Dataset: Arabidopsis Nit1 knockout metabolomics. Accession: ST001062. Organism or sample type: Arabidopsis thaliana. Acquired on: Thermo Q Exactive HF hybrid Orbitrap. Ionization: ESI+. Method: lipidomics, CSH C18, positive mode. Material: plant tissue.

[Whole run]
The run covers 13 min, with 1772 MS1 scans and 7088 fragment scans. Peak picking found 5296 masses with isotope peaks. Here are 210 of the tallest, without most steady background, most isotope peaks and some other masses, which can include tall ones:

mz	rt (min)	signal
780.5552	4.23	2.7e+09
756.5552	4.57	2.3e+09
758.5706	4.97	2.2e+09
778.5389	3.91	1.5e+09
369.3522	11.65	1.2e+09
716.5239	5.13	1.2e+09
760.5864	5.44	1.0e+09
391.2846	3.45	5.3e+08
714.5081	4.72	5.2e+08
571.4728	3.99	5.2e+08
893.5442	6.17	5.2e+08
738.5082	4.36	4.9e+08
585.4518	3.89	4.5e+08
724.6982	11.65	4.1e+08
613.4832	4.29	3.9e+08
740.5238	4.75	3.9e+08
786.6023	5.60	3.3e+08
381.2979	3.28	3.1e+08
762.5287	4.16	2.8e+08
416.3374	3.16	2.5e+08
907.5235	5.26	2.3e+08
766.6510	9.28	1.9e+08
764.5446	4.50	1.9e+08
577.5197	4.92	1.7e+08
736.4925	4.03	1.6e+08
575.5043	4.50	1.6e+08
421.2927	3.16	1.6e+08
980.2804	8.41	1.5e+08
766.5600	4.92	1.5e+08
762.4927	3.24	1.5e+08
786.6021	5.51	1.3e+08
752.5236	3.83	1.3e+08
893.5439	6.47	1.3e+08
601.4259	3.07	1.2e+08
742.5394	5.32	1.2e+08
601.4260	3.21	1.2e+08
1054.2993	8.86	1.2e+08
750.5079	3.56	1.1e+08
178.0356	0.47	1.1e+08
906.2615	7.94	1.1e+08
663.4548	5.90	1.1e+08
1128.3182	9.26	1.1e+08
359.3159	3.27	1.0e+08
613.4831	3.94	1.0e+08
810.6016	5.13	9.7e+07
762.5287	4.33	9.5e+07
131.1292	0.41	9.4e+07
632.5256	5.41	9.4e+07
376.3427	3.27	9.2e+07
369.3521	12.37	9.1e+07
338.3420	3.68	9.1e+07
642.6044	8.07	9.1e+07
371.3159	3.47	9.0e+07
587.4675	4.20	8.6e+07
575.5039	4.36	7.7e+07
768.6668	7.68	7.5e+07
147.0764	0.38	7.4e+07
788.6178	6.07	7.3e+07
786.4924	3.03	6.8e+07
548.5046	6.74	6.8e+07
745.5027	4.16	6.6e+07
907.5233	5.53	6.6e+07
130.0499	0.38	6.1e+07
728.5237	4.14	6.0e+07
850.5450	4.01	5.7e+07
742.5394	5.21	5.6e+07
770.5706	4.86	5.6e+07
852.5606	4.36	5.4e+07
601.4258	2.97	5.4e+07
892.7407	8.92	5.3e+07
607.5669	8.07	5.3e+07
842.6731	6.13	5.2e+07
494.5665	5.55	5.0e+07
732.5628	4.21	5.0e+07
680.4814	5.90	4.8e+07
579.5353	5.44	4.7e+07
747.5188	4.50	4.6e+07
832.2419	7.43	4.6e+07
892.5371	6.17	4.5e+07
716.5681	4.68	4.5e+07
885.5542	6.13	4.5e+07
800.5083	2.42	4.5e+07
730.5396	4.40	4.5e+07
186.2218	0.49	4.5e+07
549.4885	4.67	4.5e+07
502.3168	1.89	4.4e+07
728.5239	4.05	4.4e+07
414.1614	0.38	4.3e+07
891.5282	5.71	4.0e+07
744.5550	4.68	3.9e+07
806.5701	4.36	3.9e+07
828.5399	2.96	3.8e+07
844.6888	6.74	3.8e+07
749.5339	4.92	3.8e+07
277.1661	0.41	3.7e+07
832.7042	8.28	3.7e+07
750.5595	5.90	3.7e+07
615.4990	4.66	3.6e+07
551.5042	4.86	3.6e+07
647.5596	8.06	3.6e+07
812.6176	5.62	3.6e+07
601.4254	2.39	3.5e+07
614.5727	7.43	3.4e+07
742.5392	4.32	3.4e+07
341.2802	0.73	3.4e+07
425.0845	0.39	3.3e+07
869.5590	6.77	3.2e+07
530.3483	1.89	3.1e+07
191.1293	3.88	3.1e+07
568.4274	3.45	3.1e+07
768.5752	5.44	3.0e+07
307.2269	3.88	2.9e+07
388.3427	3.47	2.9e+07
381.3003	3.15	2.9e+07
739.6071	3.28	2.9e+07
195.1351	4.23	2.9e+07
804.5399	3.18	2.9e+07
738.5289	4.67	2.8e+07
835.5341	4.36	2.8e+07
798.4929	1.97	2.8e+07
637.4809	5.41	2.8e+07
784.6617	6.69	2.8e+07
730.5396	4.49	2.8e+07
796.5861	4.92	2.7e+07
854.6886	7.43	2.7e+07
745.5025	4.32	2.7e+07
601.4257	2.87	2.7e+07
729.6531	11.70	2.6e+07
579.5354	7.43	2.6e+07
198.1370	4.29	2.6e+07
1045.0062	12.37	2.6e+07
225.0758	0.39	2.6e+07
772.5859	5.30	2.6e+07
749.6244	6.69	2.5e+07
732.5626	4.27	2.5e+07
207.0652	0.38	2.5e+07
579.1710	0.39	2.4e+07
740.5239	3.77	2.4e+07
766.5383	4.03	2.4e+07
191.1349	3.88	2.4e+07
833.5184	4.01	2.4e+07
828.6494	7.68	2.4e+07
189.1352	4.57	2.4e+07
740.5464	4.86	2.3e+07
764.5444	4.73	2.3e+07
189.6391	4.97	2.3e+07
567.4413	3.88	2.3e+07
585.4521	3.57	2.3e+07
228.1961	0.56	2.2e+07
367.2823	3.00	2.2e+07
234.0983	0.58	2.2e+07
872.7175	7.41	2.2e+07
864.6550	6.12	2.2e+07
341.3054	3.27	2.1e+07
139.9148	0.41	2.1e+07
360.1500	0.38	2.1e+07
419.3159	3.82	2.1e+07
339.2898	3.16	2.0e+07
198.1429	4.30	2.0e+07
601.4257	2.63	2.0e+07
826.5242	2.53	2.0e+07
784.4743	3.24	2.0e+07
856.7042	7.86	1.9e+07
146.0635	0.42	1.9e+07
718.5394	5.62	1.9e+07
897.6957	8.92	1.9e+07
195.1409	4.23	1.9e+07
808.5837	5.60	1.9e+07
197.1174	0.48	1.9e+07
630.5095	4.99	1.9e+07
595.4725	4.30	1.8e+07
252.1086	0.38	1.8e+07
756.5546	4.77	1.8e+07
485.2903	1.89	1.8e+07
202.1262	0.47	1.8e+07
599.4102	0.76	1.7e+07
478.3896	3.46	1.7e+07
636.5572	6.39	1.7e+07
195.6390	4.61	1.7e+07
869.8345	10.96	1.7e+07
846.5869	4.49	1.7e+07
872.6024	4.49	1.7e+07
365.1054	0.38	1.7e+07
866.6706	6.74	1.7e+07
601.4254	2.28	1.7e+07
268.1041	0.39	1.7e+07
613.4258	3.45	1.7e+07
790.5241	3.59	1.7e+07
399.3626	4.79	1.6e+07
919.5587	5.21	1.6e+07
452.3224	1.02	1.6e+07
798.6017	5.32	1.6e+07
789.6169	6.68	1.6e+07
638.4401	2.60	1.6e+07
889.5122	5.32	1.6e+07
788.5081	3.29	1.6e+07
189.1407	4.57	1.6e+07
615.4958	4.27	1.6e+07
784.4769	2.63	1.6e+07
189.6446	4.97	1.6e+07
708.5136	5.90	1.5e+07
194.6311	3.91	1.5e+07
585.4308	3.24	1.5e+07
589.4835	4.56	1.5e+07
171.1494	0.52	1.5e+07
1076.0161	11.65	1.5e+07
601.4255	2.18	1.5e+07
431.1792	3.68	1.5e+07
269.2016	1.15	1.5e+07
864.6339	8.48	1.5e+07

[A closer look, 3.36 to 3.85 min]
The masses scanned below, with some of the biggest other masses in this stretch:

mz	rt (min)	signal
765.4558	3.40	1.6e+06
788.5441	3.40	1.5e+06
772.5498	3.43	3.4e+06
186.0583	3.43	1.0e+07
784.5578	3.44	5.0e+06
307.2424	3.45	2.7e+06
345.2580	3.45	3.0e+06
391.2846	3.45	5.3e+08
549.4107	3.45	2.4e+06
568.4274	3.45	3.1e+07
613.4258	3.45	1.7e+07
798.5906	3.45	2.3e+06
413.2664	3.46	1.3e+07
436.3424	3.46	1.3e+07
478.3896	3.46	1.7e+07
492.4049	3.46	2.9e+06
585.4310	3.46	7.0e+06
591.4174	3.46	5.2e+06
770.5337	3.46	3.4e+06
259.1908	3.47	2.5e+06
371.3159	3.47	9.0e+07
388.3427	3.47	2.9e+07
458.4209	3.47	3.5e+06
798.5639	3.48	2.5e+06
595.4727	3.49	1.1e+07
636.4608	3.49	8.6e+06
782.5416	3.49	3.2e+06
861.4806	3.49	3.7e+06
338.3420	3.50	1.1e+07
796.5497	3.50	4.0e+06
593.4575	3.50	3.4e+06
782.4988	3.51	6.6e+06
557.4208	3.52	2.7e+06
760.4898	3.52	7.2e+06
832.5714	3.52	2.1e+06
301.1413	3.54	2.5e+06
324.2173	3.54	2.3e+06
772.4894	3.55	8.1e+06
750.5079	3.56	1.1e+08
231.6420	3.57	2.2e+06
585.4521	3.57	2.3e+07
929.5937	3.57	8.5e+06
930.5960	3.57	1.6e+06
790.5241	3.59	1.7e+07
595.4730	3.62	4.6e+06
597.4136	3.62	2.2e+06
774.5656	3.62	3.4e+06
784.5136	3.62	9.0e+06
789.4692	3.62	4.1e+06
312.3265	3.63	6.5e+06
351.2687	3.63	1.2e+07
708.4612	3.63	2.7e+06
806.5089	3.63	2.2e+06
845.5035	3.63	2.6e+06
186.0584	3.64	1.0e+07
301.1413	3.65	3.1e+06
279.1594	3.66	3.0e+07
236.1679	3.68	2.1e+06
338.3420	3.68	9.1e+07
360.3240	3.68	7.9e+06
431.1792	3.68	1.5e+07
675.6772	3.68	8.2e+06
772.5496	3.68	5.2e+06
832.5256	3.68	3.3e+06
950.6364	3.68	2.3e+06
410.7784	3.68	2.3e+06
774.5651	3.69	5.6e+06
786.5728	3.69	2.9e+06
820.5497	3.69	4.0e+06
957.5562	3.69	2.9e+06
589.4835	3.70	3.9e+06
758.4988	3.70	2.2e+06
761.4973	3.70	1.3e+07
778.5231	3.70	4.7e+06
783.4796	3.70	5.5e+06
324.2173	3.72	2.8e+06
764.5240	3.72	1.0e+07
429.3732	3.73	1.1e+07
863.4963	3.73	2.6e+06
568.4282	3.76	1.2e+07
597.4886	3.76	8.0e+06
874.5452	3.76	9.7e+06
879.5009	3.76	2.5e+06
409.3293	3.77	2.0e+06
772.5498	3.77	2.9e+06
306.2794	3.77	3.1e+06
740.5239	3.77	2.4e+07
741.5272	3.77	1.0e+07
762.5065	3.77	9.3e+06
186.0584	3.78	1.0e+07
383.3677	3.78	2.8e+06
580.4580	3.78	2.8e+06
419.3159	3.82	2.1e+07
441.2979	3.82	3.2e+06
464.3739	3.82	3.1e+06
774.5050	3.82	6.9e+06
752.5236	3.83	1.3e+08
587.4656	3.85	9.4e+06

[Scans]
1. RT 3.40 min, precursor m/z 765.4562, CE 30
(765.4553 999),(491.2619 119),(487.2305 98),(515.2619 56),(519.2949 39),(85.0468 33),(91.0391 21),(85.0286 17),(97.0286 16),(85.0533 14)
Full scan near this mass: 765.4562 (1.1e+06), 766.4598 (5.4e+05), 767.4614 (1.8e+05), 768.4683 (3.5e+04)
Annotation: Fragments with one fitting formula: 97.0286 C5H5O2+, 91.0391 C3H7O3+, 85.0286 C4H5O2+.

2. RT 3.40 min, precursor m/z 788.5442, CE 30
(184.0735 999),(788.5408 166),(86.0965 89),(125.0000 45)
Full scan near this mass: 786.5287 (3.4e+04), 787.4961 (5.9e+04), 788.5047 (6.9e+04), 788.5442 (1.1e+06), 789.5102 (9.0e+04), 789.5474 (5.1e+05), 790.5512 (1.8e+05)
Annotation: Probably PS 36:2, C42H78NO10P, as [M+H]+. Estimated probability 0.84.
Peaks: 788.5408 = C42H79NO10P+ precursor; 184.0735 = C5H15NO4P+; 125.0000 = C2H6O4P+; 86.0965 = C5H12N+

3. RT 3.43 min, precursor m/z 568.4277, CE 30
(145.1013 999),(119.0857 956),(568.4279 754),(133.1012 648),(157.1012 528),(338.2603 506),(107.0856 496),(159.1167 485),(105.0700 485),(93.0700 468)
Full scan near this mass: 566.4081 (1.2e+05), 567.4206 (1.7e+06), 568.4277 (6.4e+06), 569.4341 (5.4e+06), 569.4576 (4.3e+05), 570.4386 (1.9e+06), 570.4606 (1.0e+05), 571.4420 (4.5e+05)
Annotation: Fragments with one fitting formula: 159.1167 C12H15+, 157.1012 C12H13+, 145.1013 C11H13+, 133.1012 C10H13+, 119.0857 C9H11+, 107.0856 C8H11+, 105.0700 C8H9+, 93.0700 C7H9+. Formula candidates: C38H54N3O+ 0.10.

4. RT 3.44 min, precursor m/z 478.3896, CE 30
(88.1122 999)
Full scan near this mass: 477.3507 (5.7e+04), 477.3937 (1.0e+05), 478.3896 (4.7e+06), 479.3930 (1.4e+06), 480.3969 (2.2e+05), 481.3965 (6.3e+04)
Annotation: Ion formula probably C29H52NO4+. Estimated probability 0.89.
Peaks: 88.1122 = C5H14N+

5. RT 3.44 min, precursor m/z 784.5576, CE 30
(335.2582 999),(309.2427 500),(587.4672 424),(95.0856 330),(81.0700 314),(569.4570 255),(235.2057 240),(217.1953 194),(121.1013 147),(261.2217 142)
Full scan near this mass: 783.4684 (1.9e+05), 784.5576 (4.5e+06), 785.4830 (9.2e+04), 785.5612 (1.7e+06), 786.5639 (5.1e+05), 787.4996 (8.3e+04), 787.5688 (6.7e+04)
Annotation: Fragments with one fitting formula: 121.1013 C9H13+, 95.0856 C7H11+, 81.0700 C6H9+.

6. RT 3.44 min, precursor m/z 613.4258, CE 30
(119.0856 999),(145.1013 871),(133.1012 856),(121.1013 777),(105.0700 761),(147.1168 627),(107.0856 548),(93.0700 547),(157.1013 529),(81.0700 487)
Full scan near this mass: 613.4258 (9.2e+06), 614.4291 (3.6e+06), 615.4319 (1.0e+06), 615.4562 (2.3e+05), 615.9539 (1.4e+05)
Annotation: Ion formula probably C41H57O4+. Estimated probability 0.72.
Peaks: 157.1013 = C12H13+; 147.1168 = C11H15+; 145.1013 = C11H13+; 133.1012 = C10H13+; 121.1013 = C9H13+; 119.0856 = C9H11+; 107.0856 = C8H11+; 105.0700 = C8H9+; 93.0700 = C7H9+; 81.0700 = C6H9+

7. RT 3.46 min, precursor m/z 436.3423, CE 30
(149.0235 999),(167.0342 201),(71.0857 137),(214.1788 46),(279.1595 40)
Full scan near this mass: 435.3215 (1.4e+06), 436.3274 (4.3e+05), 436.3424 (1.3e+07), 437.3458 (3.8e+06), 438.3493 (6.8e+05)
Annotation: C26H46NO4+; most likely C26H42O4 as [M+NH4]+. No structure assigned. Estimated probability 0.93. Class: Benzene and substituted derivatives.
Peaks: 167.0342 = C8H7O4+; 149.0235 = C8H5O3+; 71.0857 = C5H11+
Candidates for C26H42O4 [M+NH4]+, with the chance of each: Dinonyl phthalate, CCCCCCCCCOC(=O)c1ccccc1C(=O)OCCCCCCCCC, p=0.11; Octyl decyl phthalate, CCCCCCCCCCOC(=O)c1ccccc1C(=O)OCCCCCCCC, p=0.05; 1-O-heptyl 2-O-undecyl benzene-1,2-dicarboxylate, CCCCCCCCCCCOC(=O)c1ccccc1C(=O)OCCCCCCC, p=0.04; bis(2-ethylheptyl) benzene-1,2-dicarboxylate, CCCCCC(CC)COC(=O)c1ccccc1C(=O)OCC(CC)CCCCC, p=0.03; not listed, p=0.77

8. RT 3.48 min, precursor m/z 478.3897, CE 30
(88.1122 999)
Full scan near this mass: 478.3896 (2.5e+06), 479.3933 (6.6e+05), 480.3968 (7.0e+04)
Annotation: Ion formula probably C29H52NO4+. Estimated probability 0.88.
Peaks: 88.1122 = C5H14N+

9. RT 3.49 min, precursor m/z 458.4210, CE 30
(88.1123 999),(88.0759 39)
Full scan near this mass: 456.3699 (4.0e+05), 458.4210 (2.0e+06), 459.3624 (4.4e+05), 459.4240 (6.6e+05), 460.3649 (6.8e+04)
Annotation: Ion formula C27H56NO4+; adduct and structure open. This scan alone may not settle the call. Estimated probability 0.91.
Peaks: 88.1123 = C5H14N+

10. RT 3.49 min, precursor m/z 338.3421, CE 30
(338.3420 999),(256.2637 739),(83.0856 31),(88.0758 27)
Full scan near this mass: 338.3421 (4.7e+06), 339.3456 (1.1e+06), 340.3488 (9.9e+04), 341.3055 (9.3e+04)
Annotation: C22H44NO+; most likely C22H43NO as [M+H]+. No structure assigned. Estimated probability 0.75.
Peaks: 338.3420 = C22H44NO+ precursor; 256.2637 = C16H34NO+ (loss of C6H10); 83.0856 = C6H11+
Candidates for C22H43NO [M+H]+, with the chance of each: N-cyclohexylhexadecanamide, CCCCCCCCCCCCCCCC(=O)NC1CCCCC1, p=0.11; not listed, p=0.89

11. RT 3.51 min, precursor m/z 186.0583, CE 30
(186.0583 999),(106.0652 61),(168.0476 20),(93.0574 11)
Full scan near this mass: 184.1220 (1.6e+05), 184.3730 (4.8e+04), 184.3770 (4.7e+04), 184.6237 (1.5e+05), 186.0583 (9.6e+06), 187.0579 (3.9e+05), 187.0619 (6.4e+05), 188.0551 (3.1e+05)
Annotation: Ion formula probably C8H12NO2S+. The call may need more than this one scan. Estimated probability 0.73.
Peaks: 186.0583 = C8H12NO2S+ precursor; 168.0476 = C8H10NOS+ (loss of H2O); 106.0652 = C7H8N+ (loss of CH4O2S); 93.0574 = C6H7N+•

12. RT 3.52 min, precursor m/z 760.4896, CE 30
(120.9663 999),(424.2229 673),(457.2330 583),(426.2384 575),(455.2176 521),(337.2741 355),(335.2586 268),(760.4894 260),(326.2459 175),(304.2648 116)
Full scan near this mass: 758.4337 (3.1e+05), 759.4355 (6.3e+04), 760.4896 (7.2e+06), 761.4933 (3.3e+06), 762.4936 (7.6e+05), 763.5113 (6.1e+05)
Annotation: Ion formula C41H72NNaO8P+; adduct and structure open. Estimated probability 0.96. Class: Glycerophospholipids.
Peaks: 760.4894 = C41H72NNaO8P+ precursor; 457.2330 = C21H39NaO7P+; 455.2176 = C21H37NaO7P+; 426.2384 = C20H38NNaO5P+; 424.2229 = C20H36NNaO5P+; 337.2741 = C21H37O3+; 335.2586 = C21H35O3+; 304.2648 = C20H34NO+

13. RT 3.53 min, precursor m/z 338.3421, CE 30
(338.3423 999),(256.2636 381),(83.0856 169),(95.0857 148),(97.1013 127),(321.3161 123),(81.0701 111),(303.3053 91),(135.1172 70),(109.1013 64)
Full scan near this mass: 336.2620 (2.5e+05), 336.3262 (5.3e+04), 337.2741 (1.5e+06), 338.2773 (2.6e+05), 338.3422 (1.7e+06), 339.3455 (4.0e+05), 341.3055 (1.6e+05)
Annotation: C22H44NO+; most likely C22H43NO as [M+H]+. No structure assigned. Estimated probability 0.75.
Peaks: 338.3423 = C22H44NO+ precursor; 321.3161 = C22H41O+ (loss of NH3); 303.3053 = C22H39+ (loss of H2O + NH3); 256.2636 = C16H34NO+ (loss of C6H10); 135.1172 = C10H15+; 109.1013 = C8H13+; 97.1013 = C7H13+; 95.0857 = C7H11+; 83.0856 = C6H11+; 81.0701 = C6H9+

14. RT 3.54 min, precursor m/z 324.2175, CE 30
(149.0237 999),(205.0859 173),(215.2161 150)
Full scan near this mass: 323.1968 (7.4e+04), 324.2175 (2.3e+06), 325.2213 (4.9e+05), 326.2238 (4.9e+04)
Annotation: Ion formula probably C18H30NO4+. Estimated probability 0.84. Class: Benzene and substituted derivatives.
Peaks: 149.0237 = C8H5O3+

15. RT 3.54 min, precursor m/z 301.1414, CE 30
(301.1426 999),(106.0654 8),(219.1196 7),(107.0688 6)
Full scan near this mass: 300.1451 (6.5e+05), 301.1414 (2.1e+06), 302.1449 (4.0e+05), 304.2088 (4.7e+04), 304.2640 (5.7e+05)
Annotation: Ion formula C16H22NaO4+; adduct and structure open. This ion alone may not settle the call.

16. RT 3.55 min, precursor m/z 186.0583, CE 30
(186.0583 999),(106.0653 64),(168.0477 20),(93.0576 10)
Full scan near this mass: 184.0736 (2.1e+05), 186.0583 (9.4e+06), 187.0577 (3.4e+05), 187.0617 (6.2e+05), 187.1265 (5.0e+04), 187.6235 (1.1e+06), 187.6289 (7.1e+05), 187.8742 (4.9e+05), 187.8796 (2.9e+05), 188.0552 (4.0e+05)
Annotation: Ion formula probably C8H12NO2S+. The call may need more than this one scan. Estimated probability 0.71.
Peaks: 186.0583 = C8H12NO2S+ precursor; 168.0477 = C8H10NOS+ (loss of H2O); 106.0653 = C7H8N+ (loss of CH4O2S); 93.0576 = C6H7N+•

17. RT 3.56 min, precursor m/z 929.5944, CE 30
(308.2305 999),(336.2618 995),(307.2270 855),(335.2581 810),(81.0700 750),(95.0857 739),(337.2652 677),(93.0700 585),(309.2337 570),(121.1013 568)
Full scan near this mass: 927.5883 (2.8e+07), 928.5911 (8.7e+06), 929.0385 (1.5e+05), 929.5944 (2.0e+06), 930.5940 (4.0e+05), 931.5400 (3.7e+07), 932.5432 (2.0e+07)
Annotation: Fragments with one fitting formula: 121.1013 C9H13+, 95.0857 C7H11+, 93.0700 C7H9+, 81.0700 C6H9+.

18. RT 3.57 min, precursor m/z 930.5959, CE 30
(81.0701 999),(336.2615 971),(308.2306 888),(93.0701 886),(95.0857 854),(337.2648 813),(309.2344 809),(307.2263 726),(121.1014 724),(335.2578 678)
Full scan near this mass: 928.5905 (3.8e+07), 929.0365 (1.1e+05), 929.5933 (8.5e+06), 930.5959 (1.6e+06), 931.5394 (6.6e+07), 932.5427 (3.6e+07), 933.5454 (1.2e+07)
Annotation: Fragments with one fitting formula: 121.1014 C9H13+, 95.0857 C7H11+, 93.0701 C7H9+, 81.0701 C6H9+.

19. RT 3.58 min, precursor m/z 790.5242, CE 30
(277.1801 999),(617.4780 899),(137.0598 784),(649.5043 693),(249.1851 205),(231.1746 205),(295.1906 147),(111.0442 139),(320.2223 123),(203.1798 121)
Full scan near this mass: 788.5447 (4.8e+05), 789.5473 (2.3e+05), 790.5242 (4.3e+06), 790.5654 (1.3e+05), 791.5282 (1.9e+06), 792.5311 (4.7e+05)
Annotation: Ion formula probably C41H77NO11P+. Estimated probability 0.74. Class: Glycerophospholipids.
Peaks: 649.5043 = C39H69O7+; 617.4780 = C38H65O6+; 320.2223 = C19H30NO3+; 295.1906 = C17H27O4+; 277.1801 = C17H25O3+; 249.1851 = C16H25O2+; 231.1746 = C16H23O+; 203.1798 = C15H23+; 137.0598 = C8H9O2+; 111.0442 = C6H7O2+

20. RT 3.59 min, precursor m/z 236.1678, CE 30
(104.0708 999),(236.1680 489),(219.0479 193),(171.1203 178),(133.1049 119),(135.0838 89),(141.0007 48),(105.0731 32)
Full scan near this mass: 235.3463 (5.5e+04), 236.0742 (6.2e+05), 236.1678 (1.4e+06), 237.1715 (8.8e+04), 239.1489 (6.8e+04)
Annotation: Formula candidates: C11H26NO2S+ 0.69. Under C11H26NO2S+: assigned product ions: 171.1203 C10H19S+, 135.0838 C6H15OS+, 133.1049 C7H17S+, 104.0708 C4H10NO2+.

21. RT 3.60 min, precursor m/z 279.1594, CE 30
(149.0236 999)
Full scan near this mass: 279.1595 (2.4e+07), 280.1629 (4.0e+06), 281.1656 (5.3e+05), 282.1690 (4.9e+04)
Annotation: Tentatively Dibutyl phthalate, CCCCOC(=O)c1ccccc1C(=O)OCCCC or a related isomer (C16H22O4, [M+H]+). Estimated probability 0.52. Class: Benzene and substituted derivatives.
Peaks: 149.0236 = C8H5O3+
Candidates for C16H22O4 [M+H]+, with the chance of each: Dibutyl phthalate, CCCCOC(=O)c1ccccc1C(=O)OCCCC, p=0.41; Diisobutyl phthalate, CC(C)COC(=O)c1ccccc1C(=O)OCC(C)C, p=0.11; Octyl hydrogen phthalate, CCCCCCCCOC(=O)c1ccccc1C(=O)O, p=0.07; MEHP, CCCCC(CC)COC(=O)c1ccccc1C(=O)O, p=0.04; not listed, p=0.37

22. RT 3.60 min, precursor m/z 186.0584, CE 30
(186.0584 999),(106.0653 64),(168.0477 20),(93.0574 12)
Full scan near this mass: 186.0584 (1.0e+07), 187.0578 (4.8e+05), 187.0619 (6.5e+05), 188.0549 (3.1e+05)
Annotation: Ion formula probably C8H12NO2S+. The call may need more than this one scan. Estimated probability 0.80.
Peaks: 186.0584 = C8H12NO2S+ precursor; 168.0477 = C8H10NOS+ (loss of H2O); 106.0653 = C7H8N+ (loss of CH4O2S); 93.0574 = C6H7N+•

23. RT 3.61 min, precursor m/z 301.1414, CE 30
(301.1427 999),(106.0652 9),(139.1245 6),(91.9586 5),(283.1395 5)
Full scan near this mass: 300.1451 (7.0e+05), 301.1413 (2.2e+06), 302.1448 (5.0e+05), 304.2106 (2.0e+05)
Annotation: Ion formula C16H22NaO4+; adduct and structure open. This ion alone may not settle the call.

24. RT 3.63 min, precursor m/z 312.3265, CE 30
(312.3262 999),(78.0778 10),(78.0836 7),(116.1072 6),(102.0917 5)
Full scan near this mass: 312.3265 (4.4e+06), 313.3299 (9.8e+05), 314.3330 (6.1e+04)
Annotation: Ion formula C20H42NO+; adduct and structure open. This scan alone may not settle the call.

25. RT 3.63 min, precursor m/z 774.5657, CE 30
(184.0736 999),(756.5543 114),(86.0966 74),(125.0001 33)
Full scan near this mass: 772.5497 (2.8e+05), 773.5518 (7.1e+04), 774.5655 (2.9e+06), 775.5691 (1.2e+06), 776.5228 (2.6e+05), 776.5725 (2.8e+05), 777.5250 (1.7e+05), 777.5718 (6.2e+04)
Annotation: Probably PC 34:2;O, C42H80NO9P, as [M+H]+. Estimated probability 0.87.
Peaks: 756.5543 = C42H79NO8P+ (loss of H2O); 184.0736 = C5H15NO4P+; 86.0966 = C5H12N+

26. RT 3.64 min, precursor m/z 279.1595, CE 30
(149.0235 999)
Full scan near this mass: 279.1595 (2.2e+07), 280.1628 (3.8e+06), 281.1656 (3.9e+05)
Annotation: Tentatively Dibutyl phthalate, CCCCOC(=O)c1ccccc1C(=O)OCCCC or a related isomer (C16H22O4, [M+H]+). Estimated probability 0.64. Class: Benzene and substituted derivatives.
Peaks: 149.0235 = C8H5O3+
Candidates for C16H22O4 [M+H]+, with the chance of each: Dibutyl phthalate, CCCCOC(=O)c1ccccc1C(=O)OCCCC, p=0.48; Diisobutyl phthalate, CC(C)COC(=O)c1ccccc1C(=O)OCC(C)C, p=0.07; Octyl hydrogen phthalate, CCCCCCCCOC(=O)c1ccccc1C(=O)O, p=0.05; MEHP, CCCCC(CC)COC(=O)c1ccccc1C(=O)O, p=0.04; not listed, p=0.36

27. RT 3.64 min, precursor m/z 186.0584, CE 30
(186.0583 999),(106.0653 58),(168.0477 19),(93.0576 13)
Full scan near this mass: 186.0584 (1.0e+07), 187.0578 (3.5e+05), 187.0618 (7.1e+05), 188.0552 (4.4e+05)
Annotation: Ion formula probably C8H12NO2S+. The call may need more than this one scan. Estimated probability 0.81.
Peaks: 186.0583 = C8H12NO2S+ precursor; 168.0477 = C8H10NOS+ (loss of H2O); 106.0653 = C7H8N+ (loss of CH4O2S); 93.0576 = C6H7N+•

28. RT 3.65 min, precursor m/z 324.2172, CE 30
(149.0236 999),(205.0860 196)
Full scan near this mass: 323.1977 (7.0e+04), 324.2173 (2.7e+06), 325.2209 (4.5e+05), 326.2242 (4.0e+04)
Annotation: Likely Dipentyl phthalate, CCCCCOC(=O)c1ccccc1C(=O)OCCCCC or a close isomer (C18H26O4, [M+NH4]+). Estimated probability 0.83. Class: Benzene and substituted derivatives.
Peaks: 149.0236 = C8H5O3+

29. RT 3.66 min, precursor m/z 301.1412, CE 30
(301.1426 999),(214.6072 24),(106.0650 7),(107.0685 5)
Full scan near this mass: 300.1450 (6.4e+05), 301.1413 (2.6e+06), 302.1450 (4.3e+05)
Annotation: Ion formula C16H22NaO4+; adduct and structure open. This ion alone may not settle the call.

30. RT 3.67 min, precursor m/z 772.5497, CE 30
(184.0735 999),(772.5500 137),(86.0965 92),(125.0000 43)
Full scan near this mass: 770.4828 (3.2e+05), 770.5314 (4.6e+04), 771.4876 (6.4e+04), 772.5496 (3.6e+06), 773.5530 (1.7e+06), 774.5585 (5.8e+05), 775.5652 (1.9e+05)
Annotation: Probably PC 34:3;O, C42H78NO9P, as [M+H]+. Estimated probability 0.87.
Peaks: 772.5500 = C42H79NO9P+ precursor; 184.0735 = C5H15NO4P+; 125.0000 = C2H6O4P+; 86.0965 = C5H12N+

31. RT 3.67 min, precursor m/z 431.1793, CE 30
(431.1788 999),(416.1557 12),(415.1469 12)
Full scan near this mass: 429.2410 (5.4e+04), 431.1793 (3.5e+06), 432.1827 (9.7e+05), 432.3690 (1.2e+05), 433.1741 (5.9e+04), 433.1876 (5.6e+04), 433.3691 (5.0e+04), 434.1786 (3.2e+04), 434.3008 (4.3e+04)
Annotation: Ion formula probably C26H27N2O2S+. Estimated probability 0.60.
Peaks: 431.1788 = C26H27N2O2S+ precursor; 416.1557 = C25H24N2O2S+•; 415.1469 = C25H23N2O2S+ (loss of CH4)
Candidates for C26H26N2O2S [M+H]+, with the chance of each: CC(C)(C)c1ccc2oc(-c3ccc(-c4nc5cc(C(C)(C)C)ccc5o4)s3)nc2c1, p=0.32; CC1(C)CCN2CCC(C)(C)c3c2c1cc1cc(-c2nc4ccccc4s2)c(=O)oc31, p=0.21; not listed, p=0.47

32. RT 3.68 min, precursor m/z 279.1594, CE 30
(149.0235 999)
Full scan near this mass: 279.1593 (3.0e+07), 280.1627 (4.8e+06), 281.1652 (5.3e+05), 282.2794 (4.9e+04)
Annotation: Tentatively Dibutyl phthalate, CCCCOC(=O)c1ccccc1C(=O)OCCCC or a related isomer (C16H22O4, [M+H]+). Estimated probability 0.61. Class: Benzene and substituted derivatives.
Peaks: 149.0235 = C8H5O3+
Candidates for C16H22O4 [M+H]+, with the chance of each: Dibutyl phthalate, CCCCOC(=O)c1ccccc1C(=O)OCCCC, p=0.48; Diisobutyl phthalate, CC(C)COC(=O)c1ccccc1C(=O)OCC(C)C, p=0.07; Octyl hydrogen phthalate, CCCCCCCCOC(=O)c1ccccc1C(=O)O, p=0.05; MEHP, CCCCC(CC)COC(=O)c1ccccc1C(=O)O, p=0.04; not listed, p=0.36

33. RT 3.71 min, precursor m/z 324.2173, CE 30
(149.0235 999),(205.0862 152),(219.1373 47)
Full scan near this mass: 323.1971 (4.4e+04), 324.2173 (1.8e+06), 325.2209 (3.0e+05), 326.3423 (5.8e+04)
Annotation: Likely Dipentyl phthalate, CCCCCOC(=O)c1ccccc1C(=O)OCCCCC or a close isomer (C18H26O4, [M+NH4]+). Estimated probability 0.83. Class: Benzene and substituted derivatives.
Peaks: 219.1373 = C14H19O2+; 149.0235 = C8H5O3+

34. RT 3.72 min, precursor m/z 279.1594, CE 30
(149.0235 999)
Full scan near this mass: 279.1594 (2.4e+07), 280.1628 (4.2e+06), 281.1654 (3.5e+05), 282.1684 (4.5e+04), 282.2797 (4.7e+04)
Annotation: Tentatively Dibutyl phthalate, CCCCOC(=O)c1ccccc1C(=O)OCCCC or a related isomer (C16H22O4, [M+H]+). Estimated probability 0.61. Class: Benzene and substituted derivatives.
Peaks: 149.0235 = C8H5O3+
Candidates for C16H22O4 [M+H]+, with the chance of each: Dibutyl phthalate, CCCCOC(=O)c1ccccc1C(=O)OCCCC, p=0.47; Diisobutyl phthalate, CC(C)COC(=O)c1ccccc1C(=O)OCC(C)C, p=0.07; Octyl hydrogen phthalate, CCCCCCCCOC(=O)c1ccccc1C(=O)O, p=0.06; MEHP, CCCCC(CC)COC(=O)c1ccccc1C(=O)O, p=0.04; not listed, p=0.36

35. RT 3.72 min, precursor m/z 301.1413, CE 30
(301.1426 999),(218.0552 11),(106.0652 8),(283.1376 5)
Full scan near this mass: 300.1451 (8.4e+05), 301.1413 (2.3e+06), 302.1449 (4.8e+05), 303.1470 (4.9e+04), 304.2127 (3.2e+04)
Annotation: Ion formula C16H22NaO4+; adduct and structure open. This ion alone may not settle the call.

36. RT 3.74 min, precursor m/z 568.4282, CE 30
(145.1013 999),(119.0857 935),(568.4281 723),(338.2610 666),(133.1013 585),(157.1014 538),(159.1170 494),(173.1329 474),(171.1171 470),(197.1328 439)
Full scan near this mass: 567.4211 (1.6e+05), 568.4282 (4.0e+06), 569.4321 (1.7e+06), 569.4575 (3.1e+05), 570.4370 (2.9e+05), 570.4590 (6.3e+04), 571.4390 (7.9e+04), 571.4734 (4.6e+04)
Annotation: Fragments with one fitting formula: 173.1329 C13H17+, 171.1171 C13H15+, 159.1170 C12H15+, 157.1014 C12H13+, 145.1013 C11H13+, 133.1013 C10H13+, 119.0857 C9H11+. Formula candidates: C36H59NO2P+ 0.30.

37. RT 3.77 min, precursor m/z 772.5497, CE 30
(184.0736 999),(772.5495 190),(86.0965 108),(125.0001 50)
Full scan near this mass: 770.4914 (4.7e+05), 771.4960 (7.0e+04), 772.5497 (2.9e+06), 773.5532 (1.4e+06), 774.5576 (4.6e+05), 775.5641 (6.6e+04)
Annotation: Probably PC 34:3;O, C42H78NO9P, as [M+H]+. Estimated probability 0.87.
Peaks: 772.5495 = C42H79NO9P+ precursor; 184.0736 = C5H15NO4P+; 125.0001 = C2H6O4P+; 86.0965 = C5H12N+

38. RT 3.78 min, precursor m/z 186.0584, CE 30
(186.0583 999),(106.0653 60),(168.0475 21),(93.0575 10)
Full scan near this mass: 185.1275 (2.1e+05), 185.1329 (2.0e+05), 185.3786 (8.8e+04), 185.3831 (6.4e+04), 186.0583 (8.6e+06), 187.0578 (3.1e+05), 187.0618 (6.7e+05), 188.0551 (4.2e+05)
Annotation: Ion formula probably C8H12NO2S+. The call may need more than this one scan. Estimated probability 0.81.
Peaks: 186.0583 = C8H12NO2S+ precursor; 168.0475 = C8H10NOS+ (loss of H2O); 106.0653 = C7H8N+ (loss of CH4O2S); 93.0575 = C6H7N+•

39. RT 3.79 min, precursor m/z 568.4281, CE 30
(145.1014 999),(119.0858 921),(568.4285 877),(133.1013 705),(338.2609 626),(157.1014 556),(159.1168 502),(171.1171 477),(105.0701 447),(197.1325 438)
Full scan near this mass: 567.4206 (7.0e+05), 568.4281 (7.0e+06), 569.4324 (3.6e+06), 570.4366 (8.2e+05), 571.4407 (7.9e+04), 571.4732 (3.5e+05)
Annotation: Fragments with one fitting formula: 171.1171 C13H15+, 159.1168 C12H15+, 157.1014 C12H13+, 145.1014 C11H13+, 133.1013 C10H13+, 119.0858 C9H11+, 105.0701 C8H9+. Formula candidates: C36H59NO2P+ 0.22.

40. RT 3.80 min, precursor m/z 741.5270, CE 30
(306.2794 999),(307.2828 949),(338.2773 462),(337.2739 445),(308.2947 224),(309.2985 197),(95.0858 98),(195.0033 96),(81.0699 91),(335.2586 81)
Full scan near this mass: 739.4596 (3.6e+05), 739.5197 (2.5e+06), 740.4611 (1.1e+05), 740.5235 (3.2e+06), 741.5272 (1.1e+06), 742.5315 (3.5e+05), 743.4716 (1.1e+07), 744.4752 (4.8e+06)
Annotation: Tentatively LNAPE 18:2/N-18:2, CCCCCC=CCC=CCCCCCCCC(=O)NCCOP(=O)(O)OCC(O)COC(=O)CCCCCCCC=CCC=CCCCCC or a related isomer (C41H74NO8P, [M+H]+). Estimated probability 0.53. Class: Glycerophospholipids. The selected precursor is its M+1 isotope peak.

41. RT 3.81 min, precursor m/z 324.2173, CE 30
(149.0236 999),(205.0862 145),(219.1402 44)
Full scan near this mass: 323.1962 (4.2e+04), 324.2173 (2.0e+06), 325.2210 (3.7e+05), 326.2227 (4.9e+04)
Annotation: Likely Dipentyl phthalate, CCCCCOC(=O)c1ccccc1C(=O)OCCCCC or a close isomer (C18H26O4, [M+NH4]+). Estimated probability 0.83. Class: Benzene and substituted derivatives.
Peaks: 149.0236 = C8H5O3+

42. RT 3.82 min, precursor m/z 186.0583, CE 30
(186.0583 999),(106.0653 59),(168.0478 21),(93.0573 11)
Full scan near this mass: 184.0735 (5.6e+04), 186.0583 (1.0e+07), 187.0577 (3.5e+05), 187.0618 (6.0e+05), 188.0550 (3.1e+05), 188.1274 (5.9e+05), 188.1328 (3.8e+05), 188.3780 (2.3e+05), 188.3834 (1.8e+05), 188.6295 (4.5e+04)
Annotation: Ion formula probably C8H12NO2S+. The call may need more than this one scan. Estimated probability 0.68.
Peaks: 186.0583 = C8H12NO2S+ precursor; 168.0478 = C8H10NOS+ (loss of H2O); 106.0653 = C7H8N+ (loss of CH4O2S); 93.0573 = C6H7N+•

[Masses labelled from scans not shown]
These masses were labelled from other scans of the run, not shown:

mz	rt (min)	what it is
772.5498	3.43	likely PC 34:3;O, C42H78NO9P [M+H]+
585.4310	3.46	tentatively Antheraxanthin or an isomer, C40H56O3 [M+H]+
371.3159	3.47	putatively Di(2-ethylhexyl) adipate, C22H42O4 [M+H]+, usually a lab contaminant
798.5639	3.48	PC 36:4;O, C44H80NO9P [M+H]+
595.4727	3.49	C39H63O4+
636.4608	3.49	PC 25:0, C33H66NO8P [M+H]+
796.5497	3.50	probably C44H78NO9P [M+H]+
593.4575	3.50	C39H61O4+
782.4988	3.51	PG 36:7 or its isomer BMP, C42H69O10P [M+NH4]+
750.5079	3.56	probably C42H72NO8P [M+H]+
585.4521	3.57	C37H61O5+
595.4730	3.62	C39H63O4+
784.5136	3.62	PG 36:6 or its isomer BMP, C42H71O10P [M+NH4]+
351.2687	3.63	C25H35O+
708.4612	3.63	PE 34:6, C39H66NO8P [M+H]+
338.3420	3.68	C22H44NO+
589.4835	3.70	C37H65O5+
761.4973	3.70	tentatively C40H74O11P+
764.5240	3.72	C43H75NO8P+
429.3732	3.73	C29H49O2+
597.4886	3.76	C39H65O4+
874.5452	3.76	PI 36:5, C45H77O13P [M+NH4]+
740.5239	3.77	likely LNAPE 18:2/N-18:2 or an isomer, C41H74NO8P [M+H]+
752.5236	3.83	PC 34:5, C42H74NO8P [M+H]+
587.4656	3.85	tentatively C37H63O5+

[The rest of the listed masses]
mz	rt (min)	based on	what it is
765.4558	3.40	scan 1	no label
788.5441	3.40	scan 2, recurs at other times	likely PS 36:2, C42H78NO10P [M+H]+ (perhaps background, or a peak's tail)
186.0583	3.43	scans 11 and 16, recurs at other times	tentatively C8H12NO2S+ (perhaps background, or a peak's tail)
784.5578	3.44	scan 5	no label
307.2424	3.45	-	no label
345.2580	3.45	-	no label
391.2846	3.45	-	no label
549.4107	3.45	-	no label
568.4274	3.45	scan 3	no label
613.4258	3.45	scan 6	tentatively C41H57O4+
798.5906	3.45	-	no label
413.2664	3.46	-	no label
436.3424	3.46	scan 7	probably C26H42O4 [M+NH4]+
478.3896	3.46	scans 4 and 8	tentatively C29H52NO4+
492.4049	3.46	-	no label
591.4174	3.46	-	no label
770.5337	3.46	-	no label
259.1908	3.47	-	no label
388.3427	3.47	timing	probably [M+NH4]+ of the molecule that gives 371.3159 (putatively Di(2-ethylhexyl) adipate), usually a lab contaminant
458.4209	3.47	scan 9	probably C27H56NO4+
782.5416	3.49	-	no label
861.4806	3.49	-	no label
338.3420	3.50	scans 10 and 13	probably C22H43NO [M+H]+
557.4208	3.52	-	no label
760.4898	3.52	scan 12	C41H72NNaO8P+
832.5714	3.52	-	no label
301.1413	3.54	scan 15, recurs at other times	probably C16H22NaO4+ (perhaps background, or a peak's tail)
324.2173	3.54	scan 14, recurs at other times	tentatively C18H30NO4+ (perhaps background, or a peak's tail)
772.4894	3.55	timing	probably [M+Na]+ of the molecule that gives 750.5079 (C42H72NO8P)
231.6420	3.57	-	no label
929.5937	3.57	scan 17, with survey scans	probably an isotope peak of 926.5854
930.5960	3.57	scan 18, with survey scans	probably an isotope peak of 926.5854
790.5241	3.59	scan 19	tentatively C41H77NO11P+
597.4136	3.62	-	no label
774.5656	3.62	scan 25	likely PC 34:2;O, C42H80NO9P [M+H]+
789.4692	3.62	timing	probably [M+Na]+ of the molecule that gives 784.5136 (PG 36:6 or its isomer BMP)
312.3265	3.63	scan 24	probably C20H42NO+
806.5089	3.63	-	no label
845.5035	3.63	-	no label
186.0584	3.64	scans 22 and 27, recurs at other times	tentatively C8H12NO2S+ (perhaps background, or a peak's tail)
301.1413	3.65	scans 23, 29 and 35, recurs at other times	probably C16H22NaO4+ (perhaps background, or a peak's tail)
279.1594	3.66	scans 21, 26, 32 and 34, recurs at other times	tentatively Dibutyl phthalate or an isomer, C16H22O4 [M+H]+, usually a lab contaminant (perhaps background, or a peak's tail)
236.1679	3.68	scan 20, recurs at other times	no label (perhaps background, or a peak's tail)
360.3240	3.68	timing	probably [M+Na]+ of the molecule that gives 338.3420 (C22H43NO)
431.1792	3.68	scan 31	tentatively C26H27N2O2S+
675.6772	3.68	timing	probably [2M+H]+ of the molecule that gives 338.3420 (C22H43NO)
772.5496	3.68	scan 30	likely PC 34:3;O, C42H78NO9P [M+H]+
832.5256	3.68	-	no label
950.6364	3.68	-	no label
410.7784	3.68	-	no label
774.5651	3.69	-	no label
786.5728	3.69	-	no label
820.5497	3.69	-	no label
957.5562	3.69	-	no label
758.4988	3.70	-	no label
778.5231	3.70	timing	probably [M+NH4]+ of the molecule that gives 761.4973 (tentatively C40H73O11P)
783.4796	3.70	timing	probably [M+Na]+ of the molecule that gives 761.4973 (tentatively C40H73O11P)
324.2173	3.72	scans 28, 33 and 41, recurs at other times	likely Dipentyl phthalate or an isomer, C18H26O4 [M+NH4]+, usually a lab contaminant (perhaps background, or a peak's tail)
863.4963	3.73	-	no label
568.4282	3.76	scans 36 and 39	no label
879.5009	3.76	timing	probably [M+Na]+ of the molecule that gives 874.5452 (PI 36:5)
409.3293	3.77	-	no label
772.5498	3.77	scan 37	likely PC 34:3;O, C42H78NO9P [M+H]+
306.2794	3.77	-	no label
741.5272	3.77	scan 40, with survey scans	probably an isotope peak of 740.5239
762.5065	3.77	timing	probably [M+Na]+ of the molecule that gives 740.5239 (likely LNAPE 18:2/N-18:2 or an isomer)
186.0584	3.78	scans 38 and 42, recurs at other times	tentatively C8H12NO2S+ (perhaps background, or a peak's tail)
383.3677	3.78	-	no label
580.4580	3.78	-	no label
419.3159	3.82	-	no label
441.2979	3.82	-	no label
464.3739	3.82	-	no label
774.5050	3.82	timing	probably [M+Na]+ of the molecule that gives 752.5236 (PC 34:5)

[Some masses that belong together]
- At 3.47 min, 2 masses probably come from one molecule, putatively Di(2-ethylhexyl) adipate (C22H42O4), usually a lab contaminant: 371.3159 [M+H]+ and 388.3427 [M+NH4]+.
- At 3.56 min, 2 masses probably come from one molecule, C42H72NO8P: 750.5079 [M+H]+ and 772.4894 [M+Na]+.
- At 3.62 min, 2 masses probably come from one molecule, PG 36:6 or its isomer BMP (C42H71O10P): 784.5136 [M+NH4]+ and 789.4692 [M+Na]+.
- At 3.68 min, 3 masses probably come from one molecule, C22H43NO: 338.3420 [M+H]+, 360.3240 [M+Na]+ and 675.6772 [2M+H]+.
- At 3.70 min, 3 masses probably come from one molecule, C40H73O11P: 761.4973 [M+H]+, 783.4796 [M+Na]+ and 778.5231 [M+NH4]+.
- At 3.76 min, 2 masses probably come from one molecule, PI 36:5 (C45H77O13P): 874.5452 [M+NH4]+ and 879.5009 [M+Na]+.
- At 3.77 min, 2 masses probably come from one molecule, likely LNAPE 18:2/N-18:2 or an isomer (C41H74NO8P): 740.5239 [M+H]+ and 762.5065 [M+Na]+.
- At 3.83 min, 2 masses probably come from one molecule, PC 34:5 (C42H74NO8P): 752.5236 [M+H]+ and 774.5050 [M+Na]+.